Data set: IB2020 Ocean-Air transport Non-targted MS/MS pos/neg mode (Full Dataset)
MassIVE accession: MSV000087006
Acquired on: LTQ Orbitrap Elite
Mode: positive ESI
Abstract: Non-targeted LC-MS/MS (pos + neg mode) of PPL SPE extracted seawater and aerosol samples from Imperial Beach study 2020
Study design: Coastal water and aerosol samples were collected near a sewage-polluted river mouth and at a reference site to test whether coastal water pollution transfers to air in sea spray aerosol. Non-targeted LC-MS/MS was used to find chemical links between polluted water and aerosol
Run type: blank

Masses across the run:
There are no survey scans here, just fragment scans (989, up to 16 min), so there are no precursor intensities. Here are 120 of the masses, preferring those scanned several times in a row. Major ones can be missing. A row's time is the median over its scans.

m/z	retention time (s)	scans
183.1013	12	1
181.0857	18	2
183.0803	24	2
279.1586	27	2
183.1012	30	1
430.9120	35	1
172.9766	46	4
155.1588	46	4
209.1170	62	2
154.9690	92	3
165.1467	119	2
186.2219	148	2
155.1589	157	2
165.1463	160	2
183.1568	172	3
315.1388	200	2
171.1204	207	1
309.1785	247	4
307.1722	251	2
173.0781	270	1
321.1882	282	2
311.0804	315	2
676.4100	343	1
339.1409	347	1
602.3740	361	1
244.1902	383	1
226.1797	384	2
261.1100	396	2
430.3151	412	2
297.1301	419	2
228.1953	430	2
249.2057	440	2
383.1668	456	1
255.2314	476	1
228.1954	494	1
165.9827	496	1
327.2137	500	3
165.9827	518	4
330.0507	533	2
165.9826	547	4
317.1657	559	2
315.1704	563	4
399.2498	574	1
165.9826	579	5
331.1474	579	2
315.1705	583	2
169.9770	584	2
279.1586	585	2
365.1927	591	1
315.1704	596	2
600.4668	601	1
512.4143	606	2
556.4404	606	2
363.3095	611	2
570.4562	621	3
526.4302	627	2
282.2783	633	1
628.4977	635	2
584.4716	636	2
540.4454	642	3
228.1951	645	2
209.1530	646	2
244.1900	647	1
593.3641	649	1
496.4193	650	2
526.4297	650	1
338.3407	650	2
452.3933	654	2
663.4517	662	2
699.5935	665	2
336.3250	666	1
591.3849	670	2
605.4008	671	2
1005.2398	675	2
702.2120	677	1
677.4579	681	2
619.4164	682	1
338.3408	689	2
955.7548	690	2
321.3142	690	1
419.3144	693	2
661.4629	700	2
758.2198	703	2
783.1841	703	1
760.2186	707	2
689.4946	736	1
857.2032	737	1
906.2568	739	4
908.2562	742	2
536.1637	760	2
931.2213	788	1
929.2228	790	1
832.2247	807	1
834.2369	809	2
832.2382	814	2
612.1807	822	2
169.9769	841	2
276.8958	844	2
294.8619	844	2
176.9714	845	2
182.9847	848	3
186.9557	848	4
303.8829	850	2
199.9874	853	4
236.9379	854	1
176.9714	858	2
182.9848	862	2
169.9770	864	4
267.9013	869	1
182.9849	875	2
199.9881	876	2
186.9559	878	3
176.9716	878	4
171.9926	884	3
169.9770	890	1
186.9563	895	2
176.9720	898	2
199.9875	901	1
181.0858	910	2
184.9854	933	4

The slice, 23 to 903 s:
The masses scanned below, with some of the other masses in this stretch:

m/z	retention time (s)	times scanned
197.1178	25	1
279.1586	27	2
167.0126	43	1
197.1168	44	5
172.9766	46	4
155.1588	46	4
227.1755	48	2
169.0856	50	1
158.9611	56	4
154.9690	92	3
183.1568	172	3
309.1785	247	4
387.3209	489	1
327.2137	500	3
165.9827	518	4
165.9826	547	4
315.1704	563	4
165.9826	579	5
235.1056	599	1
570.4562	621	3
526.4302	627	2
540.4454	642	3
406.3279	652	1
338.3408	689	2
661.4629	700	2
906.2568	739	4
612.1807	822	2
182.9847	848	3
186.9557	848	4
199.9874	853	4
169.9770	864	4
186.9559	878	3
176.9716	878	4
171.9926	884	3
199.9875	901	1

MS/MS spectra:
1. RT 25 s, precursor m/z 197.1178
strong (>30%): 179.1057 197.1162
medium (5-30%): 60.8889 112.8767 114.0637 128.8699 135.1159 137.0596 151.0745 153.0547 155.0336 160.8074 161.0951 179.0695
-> [M+H]+ of C11H16O3; probably Loliolide, CC1(C)CC(O)CC2(C)OC(=O)C=C12 or a near isomer. (p = 0.77).
Structure candidates for C11H16O3 [M+H]+, most likely first: Loliolide, CC1(C)CC(O)CC2(C)OC(=O)C=C12 0.43; other 0.57
Fragment ions: 135.1159 C10H15+ (CH2O3 lost); 137.0596 C8H9O2+ (C3H8O lost); 151.0745 C9H11O2+ (C2H6O lost); 153.0547 C8H9O3+ (C3H8 lost); 161.0951 C11H13O+ (2 H2O lost); 179.1057 C11H15O2+ (H2O lost); 197.1162 precursor

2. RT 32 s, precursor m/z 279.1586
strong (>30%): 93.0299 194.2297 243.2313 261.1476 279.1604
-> Tentative composition C16H23O4+.

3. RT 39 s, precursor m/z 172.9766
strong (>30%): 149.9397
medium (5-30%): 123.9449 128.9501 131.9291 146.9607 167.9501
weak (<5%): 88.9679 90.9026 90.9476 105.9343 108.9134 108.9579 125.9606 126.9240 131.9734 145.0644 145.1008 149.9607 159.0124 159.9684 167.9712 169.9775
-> Likely inorganic or metal-containing ion. (p = 0.80)

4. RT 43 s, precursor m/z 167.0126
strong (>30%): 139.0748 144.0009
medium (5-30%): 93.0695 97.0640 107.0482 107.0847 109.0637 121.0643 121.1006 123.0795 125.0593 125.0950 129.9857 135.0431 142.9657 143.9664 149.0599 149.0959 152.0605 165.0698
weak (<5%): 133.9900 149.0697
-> Likely inorganic or metal-containing ion. A better scan would help confirm this. (p = 0.73)

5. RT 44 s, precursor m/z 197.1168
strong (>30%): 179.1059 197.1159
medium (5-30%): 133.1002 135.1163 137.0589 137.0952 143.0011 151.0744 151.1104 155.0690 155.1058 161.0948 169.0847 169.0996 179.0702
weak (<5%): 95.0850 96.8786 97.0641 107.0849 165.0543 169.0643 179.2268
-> [M+H]+ of C11H16O3; probably Loliolide, CC1(C)CC(O)CC2(C)OC(=O)C=C12 or a near isomer. (p = 0.82).
Structure candidates for C11H16O3 [M+H]+, most likely first: Loliolide, CC1(C)CC(O)CC2(C)OC(=O)C=C12 0.42; other 0.58
Fragment ions: 95.0850 C7H11+ (C4H6O3 lost); 97.0641 C6H9O+ (C5H8O2 lost); 107.0849 C8H11+ (C3H6O3 lost); 133.1002 C10H13+ (CH2O2 + H2O lost); 135.1163 C10H15+ (CH2O3 lost); 137.0589 C8H9O2+ (C3H8O lost); 137.0952 C9H13O+ (C2H4O2 lost); 151.0744 C9H11O2+ (C2H6O lost); 151.1104 C10H15O+ (CH2O2 lost); 155.0690 C8H11O3+ (C3H6 lost); 155.1058 C9H15O2+ (C2H2O lost); 161.0948 C11H13O+ (2 H2O lost); 169.0847 C9H13O3+ (C2H4 lost); 179.1059 C11H15O2+ (H2O lost); 197.1159 precursor

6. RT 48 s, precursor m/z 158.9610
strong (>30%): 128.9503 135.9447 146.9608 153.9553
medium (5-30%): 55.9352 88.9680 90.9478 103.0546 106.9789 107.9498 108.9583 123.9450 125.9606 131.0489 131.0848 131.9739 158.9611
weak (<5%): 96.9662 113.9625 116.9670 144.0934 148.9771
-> Likely inorganic or metal-containing ion. (p = 0.80)

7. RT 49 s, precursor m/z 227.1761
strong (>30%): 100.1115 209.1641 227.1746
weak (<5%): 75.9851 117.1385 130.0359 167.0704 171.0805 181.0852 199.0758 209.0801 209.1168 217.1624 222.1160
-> [M+H]+ of C12H22N2O2; best candidate, uncertain: 1,8-diazacyclotetradecane-2,7-dione, O=C1CCCCC(=O)NCCCCCCN1. (p = 0.63).
Structure candidates for C12H22N2O2 [M+H]+, most likely first: 1,8-diazacyclotetradecane-2,7-dione, O=C1CCCCC(=O)NCCCCCCN1 0.63; other 0.37
Fragment ions: 100.1115 C6H14N+ (C6H9NO2 lost); 209.1641 C12H21N2O+ (H2O lost); 227.1746 precursor

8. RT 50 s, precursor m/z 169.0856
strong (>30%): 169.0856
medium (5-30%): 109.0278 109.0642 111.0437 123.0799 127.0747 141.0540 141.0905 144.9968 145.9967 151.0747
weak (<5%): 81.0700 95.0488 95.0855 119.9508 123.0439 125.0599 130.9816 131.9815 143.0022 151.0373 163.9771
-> Likely formula C9H12O3 ([M+H]+, ion C9H13O3+). (p = 0.79).
Fragment ions: 81.0700 C6H9+ (C3H4O3 lost); 95.0488 C6H7O+ (C3H6O2 lost); 95.0855 C7H11+ (C2H2O3 lost); 109.0278 C6H5O2+ (C3H8O lost); 109.0642 C7H9O+ (C2H4O2 lost); 111.0437 C6H7O2+ (C3H6O lost); 123.0439 C7H7O2+ (C2H6O lost); 123.0799 C8H11O+ (CH2O2 lost); 125.0599 C7H9O2+ (C2H4O lost); 127.0747 C7H11O2+ (C2H2O lost); 141.0540 C7H9O3+ (C2H4 lost); 141.0905 C8H13O2+ (CO lost); 151.0747 C9H11O2+ (H2O lost); 169.0856 precursor

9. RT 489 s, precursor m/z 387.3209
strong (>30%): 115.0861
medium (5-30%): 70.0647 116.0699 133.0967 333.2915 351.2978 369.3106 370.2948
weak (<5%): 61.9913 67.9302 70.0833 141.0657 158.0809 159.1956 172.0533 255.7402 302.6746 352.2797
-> Tentatively 3-hydroxyhexadecanoyl ornithine, CCCCCCCCCCCCCC(O)CC(=O)NC(CCCN)C(=O)O or a related isomer (C21H42N2O4, [M+H]+). (p = 0.55). Class: Carboxylic acids and derivatives.
Fragment ions: 70.0647 C4H8N+; 115.0861 C5H11N2O+; 116.0699 C5H10NO2+; 133.0967 C5H13N2O2+; 158.0809 C7H12NO3+; 351.2978 C21H39N2O2+ (2 H2O lost); 369.3106 C21H41N2O3+ (H2O lost); 370.2948 C21H40NO4+ (NH3 lost)

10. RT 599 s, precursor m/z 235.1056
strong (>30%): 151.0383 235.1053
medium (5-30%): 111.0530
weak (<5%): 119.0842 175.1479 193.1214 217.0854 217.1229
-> Tentative composition C12H15N2O3+. A better scan would help confirm this. (p = 0.53).
Fragment ions: 151.0383 C8H7O3+ (C4H8N2 lost); 235.1053 precursor

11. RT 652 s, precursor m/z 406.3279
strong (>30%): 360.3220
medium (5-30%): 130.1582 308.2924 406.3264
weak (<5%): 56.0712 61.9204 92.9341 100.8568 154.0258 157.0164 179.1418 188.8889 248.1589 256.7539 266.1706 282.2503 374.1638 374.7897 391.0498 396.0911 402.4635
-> Tentative composition C25H44NO3+. A better scan would help confirm this. (p = 0.71).
Structure candidates for C25H43NO3 [M+H]+, most likely first: 2-(1-methyl-4-octadecanoylpyrrol-2-yl)acetic acid, CCCCCCCCCCCCCCCCCC(=O)c1cc(CC(=O)O)n(C)c1 0.07; 2-(hexadecylamino)-3-(4-hydroxyphenyl)propanoic acid, CCCCCCCCCCCCCCCCNC(Cc1ccc(O)cc1)C(=O)O 0.03; other 0.90
Fragment ions: 130.1582 C8H20N+; 308.2924 C20H38NO+ (C5H6O2 lost); 360.3220 C24H42NO+ (CH2O2 lost); 406.3264 precursor

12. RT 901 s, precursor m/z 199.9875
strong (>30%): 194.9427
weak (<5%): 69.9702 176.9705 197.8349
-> Likely inorganic or metal-containing ion. A better scan would help confirm this. (p = 0.74)

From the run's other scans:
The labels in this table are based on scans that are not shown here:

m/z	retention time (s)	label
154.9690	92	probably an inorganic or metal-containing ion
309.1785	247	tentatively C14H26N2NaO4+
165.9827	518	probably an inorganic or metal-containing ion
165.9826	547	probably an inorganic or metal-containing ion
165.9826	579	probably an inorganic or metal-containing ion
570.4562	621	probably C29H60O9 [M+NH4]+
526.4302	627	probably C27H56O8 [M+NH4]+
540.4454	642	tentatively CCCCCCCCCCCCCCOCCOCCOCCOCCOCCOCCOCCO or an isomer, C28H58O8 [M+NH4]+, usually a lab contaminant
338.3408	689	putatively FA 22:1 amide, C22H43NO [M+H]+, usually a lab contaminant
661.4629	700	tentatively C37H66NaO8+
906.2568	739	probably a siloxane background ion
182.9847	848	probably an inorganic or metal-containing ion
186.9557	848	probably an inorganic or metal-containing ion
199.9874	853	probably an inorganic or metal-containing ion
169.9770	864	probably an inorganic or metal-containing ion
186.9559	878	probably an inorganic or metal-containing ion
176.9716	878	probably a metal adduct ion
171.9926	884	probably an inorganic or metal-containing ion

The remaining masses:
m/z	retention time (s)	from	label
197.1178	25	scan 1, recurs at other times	likely Loliolide or an isomer, C11H16O3 [M+H]+ (perhaps background, or a peak's tail)
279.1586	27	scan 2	tentatively C16H23O4+
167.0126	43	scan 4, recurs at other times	probably an inorganic or metal-containing ion (perhaps background, or a peak's tail)
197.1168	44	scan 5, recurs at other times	likely Loliolide or an isomer, C11H16O3 [M+H]+ (perhaps background, or a peak's tail)
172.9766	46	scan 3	probably an inorganic or metal-containing ion
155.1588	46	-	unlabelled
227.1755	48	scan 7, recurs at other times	tentatively 1,8-diazacyclotetradecane-2,7-dione, C12H22N2O2 [M+H]+, usually a lab contaminant (perhaps background, or a peak's tail)
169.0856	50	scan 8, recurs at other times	probably C9H12O3 [M+H]+ (perhaps background, or a peak's tail)
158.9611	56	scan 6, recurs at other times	probably an inorganic or metal-containing ion (perhaps background, or a peak's tail)
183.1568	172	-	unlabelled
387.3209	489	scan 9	tentatively 3-hydroxyhexadecanoyl ornithine or an isomer, C21H42N2O4 [M+H]+
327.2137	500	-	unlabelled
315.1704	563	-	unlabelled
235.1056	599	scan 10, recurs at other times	tentatively C12H15N2O3+ (perhaps background, or a peak's tail)
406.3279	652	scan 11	tentatively C25H44NO3+
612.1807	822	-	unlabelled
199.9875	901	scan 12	probably an inorganic or metal-containing ion